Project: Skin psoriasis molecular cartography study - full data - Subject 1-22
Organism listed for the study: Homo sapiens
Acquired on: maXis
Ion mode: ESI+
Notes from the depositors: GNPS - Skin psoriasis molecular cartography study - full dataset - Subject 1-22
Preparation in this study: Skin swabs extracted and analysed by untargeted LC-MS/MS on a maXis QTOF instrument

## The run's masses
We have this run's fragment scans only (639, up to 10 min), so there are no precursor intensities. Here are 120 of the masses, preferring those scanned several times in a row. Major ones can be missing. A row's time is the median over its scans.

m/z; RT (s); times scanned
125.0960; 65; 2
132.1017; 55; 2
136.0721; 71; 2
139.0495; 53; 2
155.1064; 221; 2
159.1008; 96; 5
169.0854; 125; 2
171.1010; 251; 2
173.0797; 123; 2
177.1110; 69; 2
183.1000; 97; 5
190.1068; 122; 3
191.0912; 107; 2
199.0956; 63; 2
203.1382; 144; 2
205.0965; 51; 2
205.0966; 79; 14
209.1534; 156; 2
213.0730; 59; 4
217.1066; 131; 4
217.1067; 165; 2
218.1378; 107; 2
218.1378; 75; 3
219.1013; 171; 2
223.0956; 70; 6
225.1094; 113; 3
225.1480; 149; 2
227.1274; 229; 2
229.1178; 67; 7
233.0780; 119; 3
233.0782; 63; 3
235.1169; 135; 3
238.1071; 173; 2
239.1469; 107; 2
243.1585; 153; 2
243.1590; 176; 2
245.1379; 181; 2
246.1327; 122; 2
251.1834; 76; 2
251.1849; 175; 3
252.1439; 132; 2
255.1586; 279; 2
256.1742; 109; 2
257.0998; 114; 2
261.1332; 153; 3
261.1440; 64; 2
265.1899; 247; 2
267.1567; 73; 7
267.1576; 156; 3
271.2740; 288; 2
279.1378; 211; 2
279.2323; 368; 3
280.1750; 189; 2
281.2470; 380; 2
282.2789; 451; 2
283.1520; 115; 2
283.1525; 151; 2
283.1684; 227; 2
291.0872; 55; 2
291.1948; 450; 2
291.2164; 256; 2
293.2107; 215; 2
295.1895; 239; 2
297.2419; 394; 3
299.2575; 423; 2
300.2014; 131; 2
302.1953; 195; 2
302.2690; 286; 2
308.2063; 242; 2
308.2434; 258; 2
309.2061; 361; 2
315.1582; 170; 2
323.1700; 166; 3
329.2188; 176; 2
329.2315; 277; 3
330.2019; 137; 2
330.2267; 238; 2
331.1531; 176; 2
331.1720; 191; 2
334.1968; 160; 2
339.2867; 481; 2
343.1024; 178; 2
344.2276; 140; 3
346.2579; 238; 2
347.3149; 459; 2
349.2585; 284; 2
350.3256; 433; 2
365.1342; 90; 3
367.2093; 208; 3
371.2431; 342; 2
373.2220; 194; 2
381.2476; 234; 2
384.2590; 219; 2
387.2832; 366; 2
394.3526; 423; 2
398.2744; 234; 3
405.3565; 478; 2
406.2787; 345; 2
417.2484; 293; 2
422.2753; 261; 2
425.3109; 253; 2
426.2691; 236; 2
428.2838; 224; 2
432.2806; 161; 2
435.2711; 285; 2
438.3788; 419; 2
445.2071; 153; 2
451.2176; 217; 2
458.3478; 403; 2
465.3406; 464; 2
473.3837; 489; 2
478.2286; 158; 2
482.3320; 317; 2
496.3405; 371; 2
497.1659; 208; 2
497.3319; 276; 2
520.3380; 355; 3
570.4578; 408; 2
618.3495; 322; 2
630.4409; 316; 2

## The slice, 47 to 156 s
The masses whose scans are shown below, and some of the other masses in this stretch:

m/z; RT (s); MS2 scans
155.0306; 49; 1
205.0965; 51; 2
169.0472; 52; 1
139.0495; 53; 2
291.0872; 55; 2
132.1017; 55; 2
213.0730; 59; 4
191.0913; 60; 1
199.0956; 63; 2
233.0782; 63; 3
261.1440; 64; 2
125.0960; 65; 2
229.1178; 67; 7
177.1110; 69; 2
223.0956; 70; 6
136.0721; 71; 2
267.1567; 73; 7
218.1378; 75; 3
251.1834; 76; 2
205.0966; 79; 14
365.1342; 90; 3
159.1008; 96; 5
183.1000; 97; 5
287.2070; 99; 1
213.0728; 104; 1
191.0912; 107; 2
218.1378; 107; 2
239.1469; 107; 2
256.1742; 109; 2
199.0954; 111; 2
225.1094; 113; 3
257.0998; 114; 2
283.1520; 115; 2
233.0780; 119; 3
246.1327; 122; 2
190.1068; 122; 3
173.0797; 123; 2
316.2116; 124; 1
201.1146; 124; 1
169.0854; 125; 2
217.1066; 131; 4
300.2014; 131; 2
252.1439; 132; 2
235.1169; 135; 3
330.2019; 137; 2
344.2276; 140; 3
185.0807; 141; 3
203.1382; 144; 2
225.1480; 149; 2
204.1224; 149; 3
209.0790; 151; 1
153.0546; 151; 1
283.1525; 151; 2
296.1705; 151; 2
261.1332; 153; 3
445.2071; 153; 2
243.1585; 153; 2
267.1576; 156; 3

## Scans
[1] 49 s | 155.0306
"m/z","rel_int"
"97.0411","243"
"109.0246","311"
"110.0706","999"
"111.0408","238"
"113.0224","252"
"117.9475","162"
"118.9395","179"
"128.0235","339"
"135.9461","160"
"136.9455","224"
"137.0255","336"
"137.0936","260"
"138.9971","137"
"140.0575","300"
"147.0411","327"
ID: Losses from the precursor: CO2 to 111.0408, CH2O2 to 109.0246.

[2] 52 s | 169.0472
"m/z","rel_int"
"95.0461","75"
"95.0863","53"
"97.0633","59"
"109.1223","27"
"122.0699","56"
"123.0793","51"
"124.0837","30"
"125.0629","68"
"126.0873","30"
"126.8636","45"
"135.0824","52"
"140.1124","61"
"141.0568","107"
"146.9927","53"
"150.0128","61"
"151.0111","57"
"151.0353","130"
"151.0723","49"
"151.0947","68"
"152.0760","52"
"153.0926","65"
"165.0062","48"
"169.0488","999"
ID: Losses from the precursor: C2H2O3 to 95.0461.

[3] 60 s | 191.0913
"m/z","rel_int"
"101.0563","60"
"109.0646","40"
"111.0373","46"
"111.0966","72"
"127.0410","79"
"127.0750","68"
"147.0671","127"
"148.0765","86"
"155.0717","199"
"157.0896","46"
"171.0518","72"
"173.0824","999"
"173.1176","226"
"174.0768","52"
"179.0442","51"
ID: Composition C8H15O5+; not identified further. A better scan would help confirm this.

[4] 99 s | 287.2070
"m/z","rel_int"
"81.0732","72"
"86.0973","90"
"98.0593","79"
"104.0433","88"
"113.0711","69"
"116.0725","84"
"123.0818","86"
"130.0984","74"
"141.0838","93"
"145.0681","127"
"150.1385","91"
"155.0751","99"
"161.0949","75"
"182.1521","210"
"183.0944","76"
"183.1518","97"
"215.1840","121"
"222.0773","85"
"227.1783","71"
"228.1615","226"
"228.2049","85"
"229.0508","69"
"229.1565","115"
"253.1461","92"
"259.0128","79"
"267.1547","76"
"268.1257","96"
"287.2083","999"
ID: By mass alone: 113.0711 C5H9N2O+, 86.0973 C5H12N+. Possible markers: 86.0973 (leucine or isoleucine immonium).

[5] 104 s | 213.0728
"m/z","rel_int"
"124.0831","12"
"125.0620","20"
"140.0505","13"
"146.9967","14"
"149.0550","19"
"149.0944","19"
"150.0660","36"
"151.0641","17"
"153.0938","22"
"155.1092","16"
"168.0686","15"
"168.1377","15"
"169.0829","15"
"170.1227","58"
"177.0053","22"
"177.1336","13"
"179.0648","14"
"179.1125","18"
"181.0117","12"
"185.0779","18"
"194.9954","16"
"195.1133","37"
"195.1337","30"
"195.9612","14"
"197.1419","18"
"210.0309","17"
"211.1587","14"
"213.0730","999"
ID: Losses from the precursor: CO to 185.0779, CO2 to 169.0829. Composition C8H14NaO5+; not identified further. This ion alone may not settle the call.

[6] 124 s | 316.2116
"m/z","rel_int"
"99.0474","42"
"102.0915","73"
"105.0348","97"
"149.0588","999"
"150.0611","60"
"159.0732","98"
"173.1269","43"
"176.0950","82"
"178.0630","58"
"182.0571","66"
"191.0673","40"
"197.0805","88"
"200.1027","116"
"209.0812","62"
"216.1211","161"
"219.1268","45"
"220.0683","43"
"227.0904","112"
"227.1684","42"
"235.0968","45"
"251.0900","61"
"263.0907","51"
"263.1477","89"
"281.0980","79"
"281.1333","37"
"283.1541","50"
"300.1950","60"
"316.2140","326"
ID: Assigned product ions: 216.1211 C10H18NO4+, 149.0588 C9H9O2+, 102.0915 C5H12NO+. Best ion formula, uncertain: C16H30NO5+.

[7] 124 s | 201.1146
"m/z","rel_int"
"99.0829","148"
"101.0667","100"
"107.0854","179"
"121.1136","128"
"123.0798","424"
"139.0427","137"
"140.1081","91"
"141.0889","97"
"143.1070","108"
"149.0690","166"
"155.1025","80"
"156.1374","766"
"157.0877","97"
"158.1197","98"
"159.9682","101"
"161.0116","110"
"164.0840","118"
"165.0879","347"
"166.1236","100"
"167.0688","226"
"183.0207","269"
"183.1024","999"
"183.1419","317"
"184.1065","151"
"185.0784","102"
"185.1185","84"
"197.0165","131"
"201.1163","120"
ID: By mass alone: 166.1236 C10H16NO+, 107.0854 C8H11+.

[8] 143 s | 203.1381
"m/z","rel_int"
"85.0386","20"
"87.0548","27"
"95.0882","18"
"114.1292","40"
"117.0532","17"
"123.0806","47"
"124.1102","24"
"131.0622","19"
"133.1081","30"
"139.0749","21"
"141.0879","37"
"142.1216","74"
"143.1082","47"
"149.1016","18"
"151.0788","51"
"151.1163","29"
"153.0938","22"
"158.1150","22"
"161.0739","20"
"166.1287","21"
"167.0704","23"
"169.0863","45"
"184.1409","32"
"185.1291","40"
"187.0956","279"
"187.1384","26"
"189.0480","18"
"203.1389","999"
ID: Best ion formula, uncertain: C9H19N2O3+. A better scan would help confirm this.

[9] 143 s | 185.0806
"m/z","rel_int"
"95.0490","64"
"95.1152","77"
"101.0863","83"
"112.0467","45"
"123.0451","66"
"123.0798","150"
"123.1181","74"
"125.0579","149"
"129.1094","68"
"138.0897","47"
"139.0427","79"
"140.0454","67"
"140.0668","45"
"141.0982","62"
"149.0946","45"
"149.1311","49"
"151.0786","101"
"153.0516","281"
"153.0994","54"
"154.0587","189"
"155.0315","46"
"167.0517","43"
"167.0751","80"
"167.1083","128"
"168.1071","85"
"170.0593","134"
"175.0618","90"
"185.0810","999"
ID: Fragment formulas: 123.0798 C8H11O+, 95.0490 C6H7O+. Likely formula C9H12O4 ([M+H]+, ion C9H13O4+).

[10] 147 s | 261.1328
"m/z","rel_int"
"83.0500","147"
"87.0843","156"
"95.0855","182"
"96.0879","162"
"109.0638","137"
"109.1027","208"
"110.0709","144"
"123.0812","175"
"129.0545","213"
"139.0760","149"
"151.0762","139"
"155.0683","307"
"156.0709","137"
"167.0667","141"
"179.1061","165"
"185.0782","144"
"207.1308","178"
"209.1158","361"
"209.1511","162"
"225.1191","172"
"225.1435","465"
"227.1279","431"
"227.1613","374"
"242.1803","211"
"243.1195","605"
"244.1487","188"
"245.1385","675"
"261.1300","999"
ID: By mass alone: 123.0812 C8H11O+, 95.0855 C7H11+, 83.0500 C5H7O+.

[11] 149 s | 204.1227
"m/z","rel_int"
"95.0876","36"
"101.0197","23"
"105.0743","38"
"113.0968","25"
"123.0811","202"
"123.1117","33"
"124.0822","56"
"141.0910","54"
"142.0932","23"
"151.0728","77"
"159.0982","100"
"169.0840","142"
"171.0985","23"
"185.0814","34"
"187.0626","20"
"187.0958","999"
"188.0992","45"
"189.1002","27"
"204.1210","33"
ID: Losses from the precursor: NH3 to 187.0958. Likely formula C9H14O4 ([M+NH4]+, ion C9H18NO4+). A better scan would help confirm this.
Chance of each structure for C9H14O4 [M+NH4]+:
5-(2-Methylpropyl)tetrahydro-2-oxo-3-furancarboxylic acid, CC(C)CC1CC(C(=O)O)C(=O)O1 0.11
5-Butyltetrahydro-2-oxo-3-furancarboxylic acid, CCCCC1CC(C(=O)O)C(=O)O1 0.04
3-(Carboxymethyl)-2,2-dimethylcyclobutanecarboxylic acid, CC1(C)C(CC(=O)O)CC1C(=O)O 0.03
4-butyl-5-oxooxolane-2-carboxylic acid, CCCCC1CC(C(=O)O)OC1=O 0.03
not listed 0.79

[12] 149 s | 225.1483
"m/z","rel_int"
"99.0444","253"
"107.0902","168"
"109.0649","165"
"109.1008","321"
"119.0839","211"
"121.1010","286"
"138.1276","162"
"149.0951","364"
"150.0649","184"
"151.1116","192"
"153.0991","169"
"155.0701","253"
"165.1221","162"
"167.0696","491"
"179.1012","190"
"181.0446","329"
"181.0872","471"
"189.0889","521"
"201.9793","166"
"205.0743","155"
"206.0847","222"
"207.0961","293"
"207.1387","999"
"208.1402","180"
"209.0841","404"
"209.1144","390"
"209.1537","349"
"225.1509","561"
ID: Losses from the precursor: H2O to 207.1387. By mass alone: 121.1010 C9H13+, 109.1008 C8H13+.

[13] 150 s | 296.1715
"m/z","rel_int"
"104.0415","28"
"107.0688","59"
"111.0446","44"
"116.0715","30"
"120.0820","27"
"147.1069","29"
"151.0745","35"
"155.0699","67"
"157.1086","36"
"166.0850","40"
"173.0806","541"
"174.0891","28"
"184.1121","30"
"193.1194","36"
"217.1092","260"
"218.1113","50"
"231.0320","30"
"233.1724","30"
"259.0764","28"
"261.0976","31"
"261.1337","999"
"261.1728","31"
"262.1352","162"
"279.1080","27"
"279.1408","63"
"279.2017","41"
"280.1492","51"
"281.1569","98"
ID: Losses from the precursor: H2O + NH3 to 261.1337. Tentatively 6-[2-[2-(2-hydroxyethoxy)ethoxy]ethoxy]-6-oxohexanoic acid, O=C(O)CCCCC(=O)OCCOCCOCCO (C12H22O7, [M+NH4]+). A better scan would help confirm this.
Chance of each structure for C12H22O7 [M+NH4]+:
6-[2-[2-(2-hydroxyethoxy)ethoxy]ethoxy]-6-oxohexanoic acid, O=C(O)CCCCC(=O)OCCOCCOCCO 0.58
not listed 0.42

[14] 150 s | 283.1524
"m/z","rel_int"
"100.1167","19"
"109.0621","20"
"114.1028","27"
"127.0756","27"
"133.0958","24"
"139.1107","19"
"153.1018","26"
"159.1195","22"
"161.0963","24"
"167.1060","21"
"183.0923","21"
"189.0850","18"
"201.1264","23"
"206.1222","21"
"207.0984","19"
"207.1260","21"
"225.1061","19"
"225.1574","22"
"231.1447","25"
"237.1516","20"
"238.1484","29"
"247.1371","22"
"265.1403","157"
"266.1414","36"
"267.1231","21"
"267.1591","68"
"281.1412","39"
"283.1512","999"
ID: Losses from the precursor: H2O to 265.1403. Best ion formula, uncertain: C15H23O5+.

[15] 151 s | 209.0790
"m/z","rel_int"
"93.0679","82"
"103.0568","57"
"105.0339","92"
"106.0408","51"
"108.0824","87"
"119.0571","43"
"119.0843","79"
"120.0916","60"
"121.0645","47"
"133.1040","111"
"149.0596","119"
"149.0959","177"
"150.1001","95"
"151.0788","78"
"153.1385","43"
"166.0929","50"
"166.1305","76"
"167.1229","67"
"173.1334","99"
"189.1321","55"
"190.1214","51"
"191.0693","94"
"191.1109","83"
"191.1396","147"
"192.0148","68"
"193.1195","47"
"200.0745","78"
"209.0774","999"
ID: Elutes with scan 11, and the two masses fit one molecule, C9H14O4, as [M+NH4]+ there and [M+Na]+ here. So this ion is probably C9H14NaO4+.

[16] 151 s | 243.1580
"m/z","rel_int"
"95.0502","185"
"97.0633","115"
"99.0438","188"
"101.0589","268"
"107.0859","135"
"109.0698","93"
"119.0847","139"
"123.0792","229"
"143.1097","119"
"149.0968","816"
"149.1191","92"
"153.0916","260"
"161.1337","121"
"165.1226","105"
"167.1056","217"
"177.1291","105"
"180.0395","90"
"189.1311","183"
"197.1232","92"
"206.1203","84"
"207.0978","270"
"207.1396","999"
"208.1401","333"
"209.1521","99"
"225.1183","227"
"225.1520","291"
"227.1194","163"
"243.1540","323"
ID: Best ion formula, uncertain: C13H23O4+. This ion alone may not settle the call.

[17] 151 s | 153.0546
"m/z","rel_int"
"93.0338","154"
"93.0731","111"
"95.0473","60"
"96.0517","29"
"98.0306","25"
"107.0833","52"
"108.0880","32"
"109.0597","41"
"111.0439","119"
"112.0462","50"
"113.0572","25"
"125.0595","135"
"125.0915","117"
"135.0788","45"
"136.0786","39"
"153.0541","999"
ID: Losses from the precursor: CO to 125.0595, C2H2O to 111.0439, C2H4O2 to 93.0338. Likely formula C8H8O3 ([M+H]+, ion C8H9O3+).

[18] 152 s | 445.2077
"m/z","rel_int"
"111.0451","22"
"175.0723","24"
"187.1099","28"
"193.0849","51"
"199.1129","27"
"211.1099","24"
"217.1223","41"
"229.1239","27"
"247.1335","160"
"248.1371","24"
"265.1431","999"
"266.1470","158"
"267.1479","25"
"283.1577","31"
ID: Neutral losses: C6H12O6 (a hexose) to 265.1431. [M+H]+ of C21H32O10; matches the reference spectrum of CC(C=CC1(O)C2(C)COC1(C)CC(OC1OC(CO)C(O)C(O)C1O)C2)=CC(=O)O. No standard was run, so an isomer is possible. Belongs to Prenol lipids.

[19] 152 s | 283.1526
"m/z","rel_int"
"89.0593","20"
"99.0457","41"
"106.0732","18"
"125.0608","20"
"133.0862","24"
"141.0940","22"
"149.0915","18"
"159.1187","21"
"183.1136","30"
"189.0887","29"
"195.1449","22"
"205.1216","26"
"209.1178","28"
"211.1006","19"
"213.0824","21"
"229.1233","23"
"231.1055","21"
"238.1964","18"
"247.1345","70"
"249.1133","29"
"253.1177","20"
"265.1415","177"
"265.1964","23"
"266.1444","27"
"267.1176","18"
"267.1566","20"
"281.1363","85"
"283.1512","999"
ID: Losses from the precursor: H2O to 265.1415. Fragments: 265.1415 C15H21O4+, 249.1133 C14H17O4+, 209.1178 C12H17O3+. Best ion formula, uncertain: C15H23O5+.

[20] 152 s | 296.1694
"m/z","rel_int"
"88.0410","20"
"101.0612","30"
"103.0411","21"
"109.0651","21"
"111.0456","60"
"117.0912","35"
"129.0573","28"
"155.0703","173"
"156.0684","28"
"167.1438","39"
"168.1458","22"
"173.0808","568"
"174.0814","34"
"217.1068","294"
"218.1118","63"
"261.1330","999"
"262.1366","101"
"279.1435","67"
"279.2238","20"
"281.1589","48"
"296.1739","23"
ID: Losses from the precursor: H2O + NH3 to 261.1330. Tentatively 6-[2-[2-(2-hydroxyethoxy)ethoxy]ethoxy]-6-oxohexanoic acid, O=C(O)CCCCC(=O)OCCOCCOCCO (C12H22O7, [M+NH4]+).
Chance of each structure for C12H22O7 [M+NH4]+:
6-[2-[2-(2-hydroxyethoxy)ethoxy]ethoxy]-6-oxohexanoic acid, O=C(O)CCCCC(=O)OCCOCCOCCO 0.61
not listed 0.39

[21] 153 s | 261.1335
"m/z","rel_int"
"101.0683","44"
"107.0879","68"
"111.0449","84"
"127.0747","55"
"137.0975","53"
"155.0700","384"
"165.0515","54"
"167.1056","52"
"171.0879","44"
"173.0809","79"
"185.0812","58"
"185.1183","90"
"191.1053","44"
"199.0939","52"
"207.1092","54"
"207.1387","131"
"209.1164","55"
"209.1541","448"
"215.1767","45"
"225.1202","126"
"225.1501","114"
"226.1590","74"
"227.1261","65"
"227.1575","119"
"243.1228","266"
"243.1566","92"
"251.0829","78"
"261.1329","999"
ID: Losses from the precursor: H2O to 243.1228. By mass alone: 111.0449 C6H7O2+.

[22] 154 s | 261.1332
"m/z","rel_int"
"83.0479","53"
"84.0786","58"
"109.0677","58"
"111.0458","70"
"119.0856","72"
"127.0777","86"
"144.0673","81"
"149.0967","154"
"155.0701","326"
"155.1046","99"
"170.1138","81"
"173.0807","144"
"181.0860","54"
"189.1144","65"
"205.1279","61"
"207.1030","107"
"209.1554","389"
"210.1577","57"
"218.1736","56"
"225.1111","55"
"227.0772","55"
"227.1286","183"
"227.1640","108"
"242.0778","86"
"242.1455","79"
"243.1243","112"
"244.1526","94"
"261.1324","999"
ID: Losses from the precursor: 2 H2O to 225.1111. By mass alone: 149.0967 C10H13O+.

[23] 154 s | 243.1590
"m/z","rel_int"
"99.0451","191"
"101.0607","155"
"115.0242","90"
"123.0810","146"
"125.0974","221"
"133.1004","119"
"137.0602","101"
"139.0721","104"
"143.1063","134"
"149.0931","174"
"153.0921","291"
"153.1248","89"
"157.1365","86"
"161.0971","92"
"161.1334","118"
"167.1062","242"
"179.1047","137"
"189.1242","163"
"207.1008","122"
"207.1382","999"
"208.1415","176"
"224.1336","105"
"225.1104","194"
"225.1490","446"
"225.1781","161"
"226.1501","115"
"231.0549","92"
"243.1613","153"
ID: Composition C13H23O4+; not identified further. This ion alone may not settle the call.

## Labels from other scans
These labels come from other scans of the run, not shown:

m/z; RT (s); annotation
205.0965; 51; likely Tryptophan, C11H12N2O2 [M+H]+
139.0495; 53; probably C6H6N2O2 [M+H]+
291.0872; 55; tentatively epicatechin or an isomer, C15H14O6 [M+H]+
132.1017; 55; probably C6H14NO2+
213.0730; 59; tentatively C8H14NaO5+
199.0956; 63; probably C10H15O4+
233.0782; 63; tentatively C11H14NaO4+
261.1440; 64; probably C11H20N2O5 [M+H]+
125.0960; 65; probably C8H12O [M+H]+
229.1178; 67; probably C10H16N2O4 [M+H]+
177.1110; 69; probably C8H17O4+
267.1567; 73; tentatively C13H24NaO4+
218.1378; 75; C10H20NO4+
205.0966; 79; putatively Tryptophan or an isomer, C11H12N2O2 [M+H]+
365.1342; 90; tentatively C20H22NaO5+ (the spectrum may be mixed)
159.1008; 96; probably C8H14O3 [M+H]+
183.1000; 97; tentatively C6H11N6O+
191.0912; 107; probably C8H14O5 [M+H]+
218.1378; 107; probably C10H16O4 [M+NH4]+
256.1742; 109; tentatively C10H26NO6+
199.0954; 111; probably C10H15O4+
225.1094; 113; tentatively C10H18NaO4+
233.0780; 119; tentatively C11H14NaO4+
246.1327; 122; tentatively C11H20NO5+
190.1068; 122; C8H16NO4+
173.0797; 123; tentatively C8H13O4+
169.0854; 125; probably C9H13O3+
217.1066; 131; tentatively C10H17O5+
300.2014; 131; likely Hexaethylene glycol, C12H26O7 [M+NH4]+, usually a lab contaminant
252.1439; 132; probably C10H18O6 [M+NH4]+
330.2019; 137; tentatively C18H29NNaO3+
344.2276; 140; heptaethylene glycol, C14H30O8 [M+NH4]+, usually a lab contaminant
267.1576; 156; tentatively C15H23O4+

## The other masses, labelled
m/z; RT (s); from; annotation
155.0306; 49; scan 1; not assigned
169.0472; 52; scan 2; not assigned
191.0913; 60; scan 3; probably C8H15O5+
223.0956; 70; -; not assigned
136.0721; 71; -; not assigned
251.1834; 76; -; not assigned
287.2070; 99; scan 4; not assigned
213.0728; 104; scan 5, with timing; probably [M+Na]+ of the molecule that gives 191.0912 (C8H14O5)
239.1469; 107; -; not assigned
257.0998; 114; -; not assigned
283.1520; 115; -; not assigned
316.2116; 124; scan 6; tentatively C16H30NO5+
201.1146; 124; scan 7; not assigned
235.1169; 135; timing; probably [M+H]+ of the molecule that gives 252.1439 (C10H18O6)
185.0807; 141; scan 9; probably C9H12O4 [M+H]+
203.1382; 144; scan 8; tentatively C9H19N2O3+
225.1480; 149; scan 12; not assigned
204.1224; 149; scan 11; probably C9H14O4 [M+NH4]+
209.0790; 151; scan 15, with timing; probably [M+Na]+ of the molecule that gives 204.1224 (C9H14O4)
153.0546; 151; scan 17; probably C8H8O3 [M+H]+
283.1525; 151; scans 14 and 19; tentatively C15H23O5+
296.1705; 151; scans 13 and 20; tentatively 6-[2-[2-(2-hydroxyethoxy)ethoxy]ethoxy]-6-oxohexanoic acid, C12H22O7 [M+NH4]+, usually a lab contaminant
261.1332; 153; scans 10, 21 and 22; not assigned
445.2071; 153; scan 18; putatively CC(C=CC1(O)C2(C)COC1(C)CC(OC1OC(CO)C(O)C(O)C1O)C2)=CC(=O)O or an isomer, C21H32O10 [M+H]+
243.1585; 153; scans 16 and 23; tentatively C13H23O4+

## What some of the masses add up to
- At 107 s, 2 masses probably come from one molecule, C8H14O5: 191.0912 [M+H]+ and 213.0728 [M+Na]+.
- At 132 s, 2 masses probably come from one molecule, C10H18O6: 252.1439 [M+NH4]+ and 235.1169 [M+H]+.
- At 149 s, 2 masses probably come from one molecule, C9H14O4: 204.1224 [M+NH4]+ and 209.0790 [M+Na]+.